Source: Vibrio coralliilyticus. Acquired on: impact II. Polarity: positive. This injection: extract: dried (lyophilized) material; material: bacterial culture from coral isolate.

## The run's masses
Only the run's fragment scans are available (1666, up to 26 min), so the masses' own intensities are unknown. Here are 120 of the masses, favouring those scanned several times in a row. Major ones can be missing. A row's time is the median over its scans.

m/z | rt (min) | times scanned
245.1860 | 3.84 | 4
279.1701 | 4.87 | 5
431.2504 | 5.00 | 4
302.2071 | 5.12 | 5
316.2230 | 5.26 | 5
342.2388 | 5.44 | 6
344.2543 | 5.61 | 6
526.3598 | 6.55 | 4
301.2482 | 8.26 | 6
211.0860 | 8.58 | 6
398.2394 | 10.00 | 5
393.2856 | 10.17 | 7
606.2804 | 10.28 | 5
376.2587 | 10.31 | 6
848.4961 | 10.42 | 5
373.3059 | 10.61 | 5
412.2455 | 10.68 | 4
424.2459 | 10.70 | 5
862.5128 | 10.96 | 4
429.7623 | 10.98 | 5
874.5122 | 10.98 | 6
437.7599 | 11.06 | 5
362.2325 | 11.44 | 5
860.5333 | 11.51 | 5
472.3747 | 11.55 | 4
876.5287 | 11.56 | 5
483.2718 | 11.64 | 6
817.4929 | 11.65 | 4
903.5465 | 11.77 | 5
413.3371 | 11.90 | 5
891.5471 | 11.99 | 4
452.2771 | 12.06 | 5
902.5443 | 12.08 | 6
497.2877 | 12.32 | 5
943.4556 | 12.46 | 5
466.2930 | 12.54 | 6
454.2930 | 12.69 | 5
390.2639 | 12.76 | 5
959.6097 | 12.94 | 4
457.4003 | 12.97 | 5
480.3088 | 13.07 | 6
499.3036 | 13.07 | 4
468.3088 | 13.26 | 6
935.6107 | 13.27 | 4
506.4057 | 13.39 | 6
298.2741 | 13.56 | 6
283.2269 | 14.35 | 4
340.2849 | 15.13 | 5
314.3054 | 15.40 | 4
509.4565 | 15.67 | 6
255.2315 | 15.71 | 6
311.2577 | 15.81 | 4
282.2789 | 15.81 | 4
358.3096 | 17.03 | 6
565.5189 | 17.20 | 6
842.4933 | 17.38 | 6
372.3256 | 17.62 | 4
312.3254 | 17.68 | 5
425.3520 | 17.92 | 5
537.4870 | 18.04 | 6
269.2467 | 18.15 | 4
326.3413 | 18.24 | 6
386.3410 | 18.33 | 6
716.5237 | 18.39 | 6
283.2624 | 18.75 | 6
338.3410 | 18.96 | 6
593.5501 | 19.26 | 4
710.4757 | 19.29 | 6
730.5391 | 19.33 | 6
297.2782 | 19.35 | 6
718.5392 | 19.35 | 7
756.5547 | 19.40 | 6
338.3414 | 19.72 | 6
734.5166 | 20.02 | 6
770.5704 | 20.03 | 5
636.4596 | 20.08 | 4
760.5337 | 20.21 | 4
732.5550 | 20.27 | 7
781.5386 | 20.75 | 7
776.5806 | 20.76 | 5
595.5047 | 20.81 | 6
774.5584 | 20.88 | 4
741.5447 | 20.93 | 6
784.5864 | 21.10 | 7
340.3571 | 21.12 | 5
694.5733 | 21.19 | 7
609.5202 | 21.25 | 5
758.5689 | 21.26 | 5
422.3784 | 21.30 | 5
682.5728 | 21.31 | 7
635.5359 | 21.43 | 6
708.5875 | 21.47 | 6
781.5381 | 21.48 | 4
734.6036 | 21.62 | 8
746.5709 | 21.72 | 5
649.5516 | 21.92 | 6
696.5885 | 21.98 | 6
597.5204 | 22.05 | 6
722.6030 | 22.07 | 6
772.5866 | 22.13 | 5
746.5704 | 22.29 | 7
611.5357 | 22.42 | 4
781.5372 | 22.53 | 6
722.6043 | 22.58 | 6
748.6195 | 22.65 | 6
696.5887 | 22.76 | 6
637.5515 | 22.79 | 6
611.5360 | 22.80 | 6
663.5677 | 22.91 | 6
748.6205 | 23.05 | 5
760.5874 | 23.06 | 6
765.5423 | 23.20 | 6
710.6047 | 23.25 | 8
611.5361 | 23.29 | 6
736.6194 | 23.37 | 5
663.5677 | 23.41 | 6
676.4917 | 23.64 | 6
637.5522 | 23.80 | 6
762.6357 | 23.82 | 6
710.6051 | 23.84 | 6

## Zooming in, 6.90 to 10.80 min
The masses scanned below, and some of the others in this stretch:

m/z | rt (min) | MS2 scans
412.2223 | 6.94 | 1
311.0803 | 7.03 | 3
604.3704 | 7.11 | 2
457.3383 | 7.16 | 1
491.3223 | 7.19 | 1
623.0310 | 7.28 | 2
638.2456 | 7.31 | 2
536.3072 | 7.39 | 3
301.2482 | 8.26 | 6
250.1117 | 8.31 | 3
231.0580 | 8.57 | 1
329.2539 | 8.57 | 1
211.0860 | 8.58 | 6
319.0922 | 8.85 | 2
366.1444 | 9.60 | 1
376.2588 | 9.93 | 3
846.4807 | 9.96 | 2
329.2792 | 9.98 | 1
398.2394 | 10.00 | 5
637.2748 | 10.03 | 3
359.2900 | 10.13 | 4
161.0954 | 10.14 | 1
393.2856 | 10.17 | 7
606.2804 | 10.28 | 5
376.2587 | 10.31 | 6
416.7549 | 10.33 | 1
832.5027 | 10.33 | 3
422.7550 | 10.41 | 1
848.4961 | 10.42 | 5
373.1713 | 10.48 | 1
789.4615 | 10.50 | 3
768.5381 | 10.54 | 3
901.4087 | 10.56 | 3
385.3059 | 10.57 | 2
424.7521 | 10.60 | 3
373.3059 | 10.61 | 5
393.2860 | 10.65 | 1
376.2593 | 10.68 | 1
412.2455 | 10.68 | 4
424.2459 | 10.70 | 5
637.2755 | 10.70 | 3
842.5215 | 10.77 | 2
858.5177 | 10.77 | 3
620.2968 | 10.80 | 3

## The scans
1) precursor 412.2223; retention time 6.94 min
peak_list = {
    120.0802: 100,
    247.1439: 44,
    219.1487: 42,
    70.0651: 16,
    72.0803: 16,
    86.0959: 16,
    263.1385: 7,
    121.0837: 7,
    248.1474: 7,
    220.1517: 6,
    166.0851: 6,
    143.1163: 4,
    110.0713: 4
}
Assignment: C23H30N3O4+; most likely C23H29N3O4 as [M+H]+. No structure assigned. Confidence 0.96.
Assigned peaks:
- 263.1385 C14H19N2O3+ (loss of C9H11NO)
- 247.1439 C14H19N2O2+ (loss of C9H11NO2)
- 219.1487 C13H19N2O+ (loss of C10H11NO3)
- 166.0851 C9H12NO2+
- 120.0802 C8H10N+
- 110.0713 C5H8N3+
- 86.0959 C5H12N+
- 72.0803 C4H10N+
- 70.0651 C4H8N+

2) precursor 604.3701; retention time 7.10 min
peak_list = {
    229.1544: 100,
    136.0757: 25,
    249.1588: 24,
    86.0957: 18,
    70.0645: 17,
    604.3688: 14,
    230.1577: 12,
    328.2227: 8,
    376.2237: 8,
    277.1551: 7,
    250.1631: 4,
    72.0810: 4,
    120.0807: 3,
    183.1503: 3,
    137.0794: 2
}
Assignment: Tentatively CCC(C)C(NC(=O)C(N)Cc1ccc(O)cc1)C(=O)NC(C(=O)N1CCCC1C(=O)NC(CC(C)C)C(=O)O)C(C)C or a related isomer (C31H49N5O7, [M+H]+). Confidence 0.52. Likely class: Polypeptides.
Candidates for C31H49N5O7 [M+H]+, with the chance of each:
- 0.10 CCC(C)C(NC(=O)C(N)Cc1ccc(O)cc1)C(=O)NC(C(=O)N1CCCC1C(=O)NC(CC(C)C)C(=O)O)C(C)C
- 0.90 other
Assigned peaks:
- 604.3688 C31H50N5O7+ precursor
- 328.2227 C16H30N3O4+
- 277.1551 C15H21N2O3+
- 249.1588 C14H21N2O2+
- 229.1544 C11H21N2O3+
- 136.0757 C8H10NO+
- 86.0957 C5H12N+
- 70.0645 C4H8N+

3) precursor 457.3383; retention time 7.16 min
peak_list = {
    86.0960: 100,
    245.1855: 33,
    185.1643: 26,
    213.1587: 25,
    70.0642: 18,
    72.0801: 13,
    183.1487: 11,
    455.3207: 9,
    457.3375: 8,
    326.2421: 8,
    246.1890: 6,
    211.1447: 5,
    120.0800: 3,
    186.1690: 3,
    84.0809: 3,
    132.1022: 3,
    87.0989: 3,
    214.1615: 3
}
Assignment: C23H45N4O5+; most likely C23H44N4O5 as [M+H]+. No structure assigned. Confidence 0.98.
Assigned peaks:
- 457.3375 C23H45N4O5+ precursor
- 326.2421 C17H32N3O3+ (loss of C6H13NO2)
- 245.1855 C12H25N2O3+
- 213.1587 C11H21N2O2+
- 185.1643 C10H21N2O+
- 183.1487 C10H19N2O+
- 86.0960 C5H12N+
- 72.0801 C4H10N+
- 70.0642 C4H8N+

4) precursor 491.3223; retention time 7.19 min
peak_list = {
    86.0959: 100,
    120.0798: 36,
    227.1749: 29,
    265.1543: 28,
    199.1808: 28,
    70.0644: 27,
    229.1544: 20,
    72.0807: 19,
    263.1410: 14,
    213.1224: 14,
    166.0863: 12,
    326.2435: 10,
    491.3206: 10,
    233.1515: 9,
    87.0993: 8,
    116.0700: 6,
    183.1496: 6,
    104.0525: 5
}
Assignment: C26H43N4O5+; most likely C26H42N4O5 as [M+H]+. No structure assigned. Confidence 0.98. Likely class: Polypeptides.
Candidates for C26H42N4O5 [M+H]+, with the chance of each:
- 0.13 CC(C)CC(N)C(=O)NC(CC(C)C)C(=O)NC(C(=O)NC(Cc1ccccc1)C(=O)O)C(C)C
- 0.03 CCC(C)C(NC(=O)C(N)CC(C)C)C(=O)NC(C(=O)NC(Cc1ccccc1)C(=O)O)C(C)C (in silico)
- 0.84 other
Assigned peaks:
- 491.3206 C26H43N4O5+ precursor
- 326.2435 C17H32N3O3+ (loss of C9H11NO2)
- 265.1543 C14H21N2O3+
- 229.1544 C11H21N2O3+
- 227.1749 C12H23N2O2+
- 213.1224 C10H17N2O3+
- 199.1808 C11H23N2O+
- 183.1496 C10H19N2O+
- 166.0863 C9H12NO2+
- 120.0798 C8H10N+
- 116.0700 C5H10NO2+
- 86.0959 C5H12N+
- 72.0807 C4H10N+
- 70.0644 C4H8N+

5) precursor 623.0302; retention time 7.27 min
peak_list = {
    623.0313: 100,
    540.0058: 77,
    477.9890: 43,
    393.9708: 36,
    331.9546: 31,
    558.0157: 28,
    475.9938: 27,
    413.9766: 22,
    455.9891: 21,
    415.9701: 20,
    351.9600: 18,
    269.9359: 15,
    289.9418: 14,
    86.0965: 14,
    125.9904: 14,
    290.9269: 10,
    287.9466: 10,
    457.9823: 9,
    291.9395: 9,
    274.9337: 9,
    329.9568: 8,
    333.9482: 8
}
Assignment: Small ions: 86.0965 C5H12N+.

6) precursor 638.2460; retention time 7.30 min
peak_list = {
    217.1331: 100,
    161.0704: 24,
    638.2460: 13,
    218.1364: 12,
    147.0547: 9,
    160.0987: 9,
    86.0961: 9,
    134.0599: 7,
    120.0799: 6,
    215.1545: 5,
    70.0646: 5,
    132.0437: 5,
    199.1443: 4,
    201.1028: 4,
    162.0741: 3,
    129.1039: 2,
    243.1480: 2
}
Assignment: Small ions: 120.0799 C8H10N+, 86.0961 C5H12N+.

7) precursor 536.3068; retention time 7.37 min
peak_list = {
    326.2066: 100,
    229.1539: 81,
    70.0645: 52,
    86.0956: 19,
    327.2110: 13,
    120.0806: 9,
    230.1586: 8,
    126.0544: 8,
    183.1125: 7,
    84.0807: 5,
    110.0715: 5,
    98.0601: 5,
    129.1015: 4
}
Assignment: C26H42N5O7+; most likely C26H41N5O7 as [M+H]+. No structure assigned. Confidence 0.98. Likely class: Polypeptides.
Candidates for C26H41N5O7 [M+H]+, with the chance of each:
- 0.08 CC(C)CC(NC(=O)C1CCCN1C(=O)C1CCCN1C(=O)C(NC(=O)C1CCC(=O)N1)C(C)C)C(=O)O (in silico)
- 0.05 CCC(C)C(NC(=O)C1CCCN1C(=O)C1CCCN1C(=O)C(NC(=O)C1CCC(=O)N1)C(C)C)C(=O)O (in silico)
- 0.87 other
Assigned peaks:
- 326.2066 C16H28N3O4+
- 229.1539 C11H21N2O3+
- 183.1125 C9H15N2O2+
- 129.1015 C6H13N2O+
- 126.0544 C6H8NO2+
- 120.0806 C8H10N+
- 110.0715 C5H8N3+
- 98.0601 C5H8NO+
- 86.0956 C5H12N+
- 84.0807 C5H10N+
- 70.0645 C4H8N+

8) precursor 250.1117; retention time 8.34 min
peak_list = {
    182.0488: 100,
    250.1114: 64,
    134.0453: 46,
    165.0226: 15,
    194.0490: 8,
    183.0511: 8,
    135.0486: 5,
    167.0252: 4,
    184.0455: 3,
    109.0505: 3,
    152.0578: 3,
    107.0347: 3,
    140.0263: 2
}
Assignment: C11H16N5S+; most likely C11H15N5S as [M+H]+. No structure assigned. Confidence 0.98. Likely class: Imidazopyrimidines.
Candidates for C11H15N5S [M+H]+, with the chance of each:
- 0.34 N-(3-methylbut-2-enyl)-2-methylsulfanyl-7H-purin-6-amine, CSc1nc(NCC=C(C)C)c2[nH]cnc2n1
- 0.66 other
Assigned peaks:
- 250.1114 C11H16N5S+ precursor
- 194.0490 C7H8N5S+ (loss of C4H8)
- 182.0488 C6H8N5S+ (loss of C5H8)
- 165.0226 C6H5N4S+ (loss of C5H11N)
- 134.0453 C5H4N5+ (loss of C6H12S)

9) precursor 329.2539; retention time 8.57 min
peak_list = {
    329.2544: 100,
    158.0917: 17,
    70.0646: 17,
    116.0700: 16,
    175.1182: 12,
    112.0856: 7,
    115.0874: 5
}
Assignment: C16H33N4O3+; most likely C16H32N4O3 as [M+H]+. No structure assigned. Confidence 0.97. Likely class: Carboxylic acids and derivatives.
Assigned peaks:
- 329.2544 C16H33N4O3+ precursor
- 175.1182 C6H15N4O2+ (loss of C10H18O)
- 158.0917 C6H12N3O2+ (loss of C10H21NO)
- 116.0700 C5H10NO2+
- 112.0856 C5H10N3+
- 70.0646 C4H8N+

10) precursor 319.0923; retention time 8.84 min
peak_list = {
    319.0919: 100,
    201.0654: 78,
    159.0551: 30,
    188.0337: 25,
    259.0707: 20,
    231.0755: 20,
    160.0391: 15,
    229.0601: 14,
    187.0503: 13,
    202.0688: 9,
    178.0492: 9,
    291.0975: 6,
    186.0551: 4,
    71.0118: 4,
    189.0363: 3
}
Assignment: Best ion formula, uncertain: C15H15N2O6+. Confidence 0.67.
Assigned peaks:
- 319.0919 C15H15N2O6+ precursor
- 291.0975 C14H15N2O5+ (loss of CO)
- 259.0707 C13H11N2O4+ (loss of C2H4O2)
- 231.0755 C12H11N2O3+ (loss of C3H4O3)
- 229.0601 C12H9N2O3+ (loss of C3H6O3)
- 201.0654 C11H9N2O2+ (loss of C4H6O4)
- 188.0337 C10H6NO3+ (loss of C5H9NO3)
- 187.0503 C10H7N2O2+ (loss of C5H8O4)
- 186.0551 C11H8NO2+ (loss of C4H7NO4)
- 178.0492 C9H8NO3+ (loss of C6H7NO3)
- 160.0391 C9H6NO2+ (loss of C6H9NO4)
- 159.0551 C9H7N2O+ (loss of C6H8O5)
- 71.0118 C3H3O2+

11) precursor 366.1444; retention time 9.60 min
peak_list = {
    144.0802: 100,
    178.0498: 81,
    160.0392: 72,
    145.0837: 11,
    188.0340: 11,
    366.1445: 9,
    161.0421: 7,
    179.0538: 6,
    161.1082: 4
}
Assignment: C20H20N3O4+; most likely C20H19N3O4 as [M+H]+. No structure assigned. Confidence 0.93.
Assigned peaks:
- 366.1445 C20H20N3O4+ precursor
- 188.0340 C10H6NO3+ (loss of C10H14N2O)
- 178.0498 C9H8NO3+ (loss of C11H12N2O)
- 160.0392 C9H6NO2+
- 144.0802 C10H10N+

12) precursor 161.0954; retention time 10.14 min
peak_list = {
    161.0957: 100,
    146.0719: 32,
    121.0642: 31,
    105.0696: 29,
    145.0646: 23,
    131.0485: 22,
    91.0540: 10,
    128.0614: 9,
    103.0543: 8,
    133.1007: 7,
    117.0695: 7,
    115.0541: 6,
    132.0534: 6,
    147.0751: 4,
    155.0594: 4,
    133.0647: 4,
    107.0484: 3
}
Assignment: Ion formula C11H13O+; adduct and structure open. Confidence 1.00.
Assigned peaks:
- 161.0957 C11H13O+ precursor
- 146.0719 C10H10O+•
- 145.0646 C10H9O+ (loss of CH4)
- 133.1007 C10H13+ (loss of CO)
- 133.0647 C9H9O+ (loss of C2H4)
- 131.0485 C9H7O+ (loss of C2H6)
- 128.0614 C10H8+•
- 121.0642 C8H9O+ (loss of C3H4)
- 117.0695 C9H9+ (loss of C2H4O)
- 115.0541 C9H7+ (loss of C2H6O)
- 107.0484 C7H7O+ (loss of C4H6)
- 105.0696 C8H9+ (loss of C3H4O)
- 103.0543 C8H7+ (loss of C3H6O)
- 91.0540 C7H7+ (loss of C4H6O)

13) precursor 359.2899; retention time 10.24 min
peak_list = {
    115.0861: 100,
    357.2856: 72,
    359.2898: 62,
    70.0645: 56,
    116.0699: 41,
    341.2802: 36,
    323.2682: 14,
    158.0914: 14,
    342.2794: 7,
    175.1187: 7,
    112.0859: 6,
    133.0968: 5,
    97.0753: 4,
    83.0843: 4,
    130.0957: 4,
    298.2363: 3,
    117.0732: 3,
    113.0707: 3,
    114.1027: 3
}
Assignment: [M+H]+ of C19H38N2O4; probably 3-hydroxytetradecanoyl ornithine, CCCCCCCCCCCC(O)CC(=O)NC(CCCN)C(=O)O or a near isomer. Confidence 0.87. Likely class: Carboxylic acids and derivatives.
Assigned peaks:
- 341.2802 C19H37N2O3+ (loss of H2O)
- 323.2682 C19H35N2O2+ (loss of 2 H2O)
- 133.0968 C5H13N2O2+
- 116.0699 C5H10NO2+
- 115.0861 C5H11N2O+
- 97.0753 C5H9N2+
- 70.0645 C4H8N+

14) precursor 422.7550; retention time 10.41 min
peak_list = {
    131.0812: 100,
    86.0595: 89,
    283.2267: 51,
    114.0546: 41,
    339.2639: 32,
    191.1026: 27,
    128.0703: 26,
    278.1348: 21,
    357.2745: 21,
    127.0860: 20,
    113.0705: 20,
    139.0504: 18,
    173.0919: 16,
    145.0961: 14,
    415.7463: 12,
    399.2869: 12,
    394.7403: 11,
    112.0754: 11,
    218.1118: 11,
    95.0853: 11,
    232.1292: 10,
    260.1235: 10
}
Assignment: Small ions: 145.0961 C6H13N2O2+, 131.0812 C5H11N2O2+, 128.0703 C6H10NO2+, 127.0860 C6H11N2O+, 114.0546 C5H8NO2+, 113.0705 C5H9N2O+, 112.0754 C6H10NO+, 95.0853 C7H11+, 86.0595 C4H8NO+.

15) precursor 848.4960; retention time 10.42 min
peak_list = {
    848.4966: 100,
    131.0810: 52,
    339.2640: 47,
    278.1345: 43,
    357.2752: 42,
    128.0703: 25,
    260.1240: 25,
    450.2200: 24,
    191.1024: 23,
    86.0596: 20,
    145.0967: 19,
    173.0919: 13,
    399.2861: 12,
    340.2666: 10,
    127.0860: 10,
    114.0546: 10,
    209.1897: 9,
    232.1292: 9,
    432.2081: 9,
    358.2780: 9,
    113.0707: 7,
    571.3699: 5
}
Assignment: C38H70N7O14+; most likely C38H69N7O14 as [M+H]+. No structure assigned. Confidence 0.90.
Candidates for C38H69N7O14 [M+H]+, with the chance of each:
- 0.20 CCCCCCCCCCCC(O)CC(=O)NC(CCCN(O)C(C)=O)C(=O)NC(CCCN(O)C(C)=O)C(=O)NC(CO)C(=O)NC(CCCN(O)C(C)=O)C(=O)O (in silico)
- 0.80 other
Assigned peaks:
- 848.4966 C38H70N7O14+ precursor
- 571.3699 C28H51N4O8+
- 339.2640 C19H35N2O3+
- 209.1897 C14H25O+
- 173.0919 C7H13N2O3+
- 145.0967 C6H13N2O2+
- 131.0810 C5H11N2O2+
- 128.0703 C6H10NO2+
- 127.0860 C6H11N2O+
- 114.0546 C5H8NO2+
- 113.0707 C5H9N2O+
- 86.0596 C4H8NO+

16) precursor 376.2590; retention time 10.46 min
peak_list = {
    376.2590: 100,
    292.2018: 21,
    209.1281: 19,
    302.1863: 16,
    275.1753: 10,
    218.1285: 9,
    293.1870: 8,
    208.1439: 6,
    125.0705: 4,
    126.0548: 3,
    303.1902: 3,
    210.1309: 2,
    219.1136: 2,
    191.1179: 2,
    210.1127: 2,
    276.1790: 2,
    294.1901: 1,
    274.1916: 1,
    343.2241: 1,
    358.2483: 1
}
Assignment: Ion formula C21H34N3O3+; adduct and structure open. Confidence 0.94. Likely class: Benzene and substituted derivatives.
Assigned peaks:
- 376.2590 C21H34N3O3+ precursor
- 302.1863 C17H24N3O2+ (loss of C4H10O)
- 293.1870 C19H23N3+•
- 292.2018 C16H26N3O2+ (loss of C5H8O)
- 275.1753 C16H23N2O2+ (loss of C5H11NO)
- 218.1285 C12H16N3O+ (loss of C9H18O2)
- 210.1127 C11H16NO3+ (loss of C10H18N2)
- 209.1281 C11H17N2O2+ (loss of C10H17NO)
- 208.1439 C11H18N3O+ (loss of C10H16O2)
- 191.1179 C11H15N2O+ (loss of C10H19NO2)
- 126.0548 C6H8NO2+
- 125.0705 C6H9N2O+

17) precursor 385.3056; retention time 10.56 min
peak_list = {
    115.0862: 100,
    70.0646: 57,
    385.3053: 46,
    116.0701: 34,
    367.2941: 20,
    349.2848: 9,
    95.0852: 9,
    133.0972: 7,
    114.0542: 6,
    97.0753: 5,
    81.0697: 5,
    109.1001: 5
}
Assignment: Level 3: related to FA 16:1 amide of ornithine, with +O (+15.9949 Da). Likely C21H40N2O4, observed as [M+H]+. Reads as an extra oxygen (hydroxylated or oxidized form).
Assigned peaks:
- 385.3053 C21H41N2O4+ precursor
- 367.2941 C21H39N2O3+ (loss of H2O)
- 349.2848 C21H37N2O2+ (loss of 2 H2O)
- 133.0972 C5H13N2O2+
- 116.0701 C5H10NO2+
- 115.0862 C5H11N2O+
- 114.0542 C5H8NO2+
- 109.1001 C8H13+
- 97.0753 C5H9N2+
- 95.0852 C7H11+
- 81.0697 C6H9+
- 70.0646 C4H8N+

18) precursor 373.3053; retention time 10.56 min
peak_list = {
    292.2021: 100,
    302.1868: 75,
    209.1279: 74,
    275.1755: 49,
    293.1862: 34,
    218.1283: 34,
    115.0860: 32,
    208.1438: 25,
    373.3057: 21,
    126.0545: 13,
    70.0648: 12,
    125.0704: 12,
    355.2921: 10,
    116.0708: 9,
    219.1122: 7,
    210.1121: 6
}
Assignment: Ion formula C20H41N2O4+; adduct and structure open. A better scan would help confirm this. Much of the strong signal is not assigned to this ion.

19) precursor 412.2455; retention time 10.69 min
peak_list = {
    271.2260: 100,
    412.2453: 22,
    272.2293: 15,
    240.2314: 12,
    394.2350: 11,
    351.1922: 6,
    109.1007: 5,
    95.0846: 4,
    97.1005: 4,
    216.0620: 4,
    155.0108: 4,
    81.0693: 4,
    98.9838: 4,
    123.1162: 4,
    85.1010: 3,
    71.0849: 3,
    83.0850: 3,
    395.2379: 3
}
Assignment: Lipid: LPE 13:0 (C18H38NO7P, [M+H]+).
Assigned peaks:
- 412.2453 C18H39NO7P+ precursor
- 394.2350 C18H37NO6P+ (loss of H2O)
- 351.1922 C16H32O6P+ (loss of C2H7NO)
- 271.2260 C16H31O3+ (loss of C2H8NO4P)
- 240.2314 C15H30NO+ (loss of C3H9O6P)
- 216.0620 C5H15NO6P+ (loss of C13H24O)
- 109.1007 C8H13+
- 97.1005 C7H13+
- 95.0846 C7H11+

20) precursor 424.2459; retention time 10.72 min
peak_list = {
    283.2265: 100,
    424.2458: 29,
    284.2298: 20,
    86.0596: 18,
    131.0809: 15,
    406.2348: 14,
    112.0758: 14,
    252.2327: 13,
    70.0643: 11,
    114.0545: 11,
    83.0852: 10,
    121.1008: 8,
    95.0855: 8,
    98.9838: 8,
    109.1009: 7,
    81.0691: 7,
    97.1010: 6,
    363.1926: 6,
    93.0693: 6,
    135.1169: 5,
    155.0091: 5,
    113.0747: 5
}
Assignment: [M+H]+ of LPE 14:1, C19H38NO7P (rule-based lipid annotation). The chain is known only by its carbons and double bonds.
Assigned peaks:
- 424.2458 C19H39NO7P+ precursor
- 406.2348 C19H37NO6P+ (loss of H2O)
- 363.1926 C17H32O6P+ (loss of C2H7NO)
- 283.2265 C17H31O3+ (loss of C2H8NO4P)
- 155.0091 C3H8O5P+
- 135.1169 C10H15+
- 121.1008 C9H13+
- 114.0545 C5H8NO2+
- 112.0758 C6H10NO+
- 109.1009 C8H13+
- 98.9838 H4O4P+
- 97.1010 C7H13+
- 95.0855 C7H11+
- 93.0693 C7H9+
- 86.0596 C4H8NO+
- 83.0852 C6H11+
- 81.0691 C6H9+
- 70.0643 C4H8N+

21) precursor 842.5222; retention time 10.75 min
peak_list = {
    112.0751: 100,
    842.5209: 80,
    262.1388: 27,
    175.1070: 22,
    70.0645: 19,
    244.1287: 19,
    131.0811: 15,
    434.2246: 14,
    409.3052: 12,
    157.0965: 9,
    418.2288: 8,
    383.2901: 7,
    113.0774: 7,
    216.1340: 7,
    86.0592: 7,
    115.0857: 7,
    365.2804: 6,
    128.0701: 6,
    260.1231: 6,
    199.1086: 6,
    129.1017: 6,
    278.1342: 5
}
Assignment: Small ions: 131.0811 C5H11N2O2+, 129.1017 C6H13N2O+, 128.0701 C6H10NO2+, 115.0857 C5H11N2O+, 86.0592 C4H8NO+, 70.0645 C4H8N+.

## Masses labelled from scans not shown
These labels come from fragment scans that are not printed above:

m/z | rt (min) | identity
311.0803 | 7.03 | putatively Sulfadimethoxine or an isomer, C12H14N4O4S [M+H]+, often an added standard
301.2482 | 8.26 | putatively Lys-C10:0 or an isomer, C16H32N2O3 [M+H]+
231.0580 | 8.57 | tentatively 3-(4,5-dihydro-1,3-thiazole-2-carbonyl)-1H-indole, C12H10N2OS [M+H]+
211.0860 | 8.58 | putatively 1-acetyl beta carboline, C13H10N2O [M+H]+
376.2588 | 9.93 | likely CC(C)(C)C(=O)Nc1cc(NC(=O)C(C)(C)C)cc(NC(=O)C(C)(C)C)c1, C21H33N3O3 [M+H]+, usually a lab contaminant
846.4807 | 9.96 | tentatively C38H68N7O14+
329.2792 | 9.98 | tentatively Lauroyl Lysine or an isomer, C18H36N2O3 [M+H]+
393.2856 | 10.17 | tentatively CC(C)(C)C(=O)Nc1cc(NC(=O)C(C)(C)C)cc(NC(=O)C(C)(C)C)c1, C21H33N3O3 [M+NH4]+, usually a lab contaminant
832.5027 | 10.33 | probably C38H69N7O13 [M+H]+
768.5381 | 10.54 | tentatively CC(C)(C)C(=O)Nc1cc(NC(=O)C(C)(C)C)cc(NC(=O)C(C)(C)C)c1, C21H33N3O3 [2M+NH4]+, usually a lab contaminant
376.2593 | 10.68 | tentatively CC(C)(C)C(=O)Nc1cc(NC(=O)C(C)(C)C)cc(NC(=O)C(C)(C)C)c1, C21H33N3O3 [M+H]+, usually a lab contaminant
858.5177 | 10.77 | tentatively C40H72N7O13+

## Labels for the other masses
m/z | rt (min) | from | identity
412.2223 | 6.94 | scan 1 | probably C23H29N3O4 [M+H]+
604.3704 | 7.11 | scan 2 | tentatively CCC(C)C(NC(=O)C(N)Cc1ccc(O)cc1)C(=O)NC(C(=O)N1CCCC1C(=O)NC(CC(C)C)C(=O)O)C(C)C or an isomer, C31H49N5O7 [M+H]+
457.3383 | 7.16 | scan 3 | probably C23H44N4O5 [M+H]+
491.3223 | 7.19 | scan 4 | probably C26H42N4O5 [M+H]+
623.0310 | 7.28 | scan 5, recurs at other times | unlabelled (perhaps background, or a peak's tail)
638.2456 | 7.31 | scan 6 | unlabelled
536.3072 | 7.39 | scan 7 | probably C26H41N5O7 [M+H]+
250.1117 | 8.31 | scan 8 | probably C11H15N5S [M+H]+
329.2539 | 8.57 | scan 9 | probably C16H32N4O3 [M+H]+
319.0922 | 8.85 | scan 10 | tentatively C15H15N2O6+
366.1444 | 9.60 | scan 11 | probably C20H19N3O4 [M+H]+
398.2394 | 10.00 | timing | probably [M+Na]+ of the molecule that gives 376.2588 (C21H33N3O3), usually a lab contaminant
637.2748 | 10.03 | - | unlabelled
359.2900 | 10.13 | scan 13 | likely 3-hydroxytetradecanoyl ornithine or an isomer, C19H38N2O4 [M+H]+
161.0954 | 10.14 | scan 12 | C11H13O+
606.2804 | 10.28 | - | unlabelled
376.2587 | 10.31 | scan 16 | C21H34N3O3+
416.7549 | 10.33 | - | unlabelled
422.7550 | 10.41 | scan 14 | unlabelled
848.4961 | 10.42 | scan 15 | probably C38H69N7O14 [M+H]+
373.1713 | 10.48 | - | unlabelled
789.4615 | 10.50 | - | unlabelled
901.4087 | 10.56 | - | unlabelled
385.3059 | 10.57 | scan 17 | probably C21H40N2O4 [M+H]+
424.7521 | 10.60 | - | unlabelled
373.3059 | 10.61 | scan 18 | probably C20H41N2O4+ (the spectrum may be mixed)
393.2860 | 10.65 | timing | probably [M+NH4]+ of the molecule that gives 376.2593 (C21H33N3O3), usually a lab contaminant
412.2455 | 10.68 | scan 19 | LPE 13:0, C18H38NO7P [M+H]+
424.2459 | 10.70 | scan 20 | LPE 14:1, C19H38NO7P [M+H]+
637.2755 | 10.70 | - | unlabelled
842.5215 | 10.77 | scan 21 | unlabelled
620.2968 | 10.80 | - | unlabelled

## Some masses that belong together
- At 9.93 min, 2 masses probably come from one molecule, likely CC(C)(C)C(=O)Nc1cc(NC(=O)C(C)(C)C)cc(NC(=O)C(C)(C)C)c1 (C21H33N3O3), usually a lab contaminant: 376.2588 [M+H]+ and 398.2394 [M+Na]+.
- At 10.68 min, 2 masses probably come from one molecule, tentatively CC(C)(C)C(=O)Nc1cc(NC(=O)C(C)(C)C)cc(NC(=O)C(C)(C)C)c1 (C21H33N3O3), usually a lab contaminant: 376.2593 [M+H]+ and 393.2860 [M+NH4]+.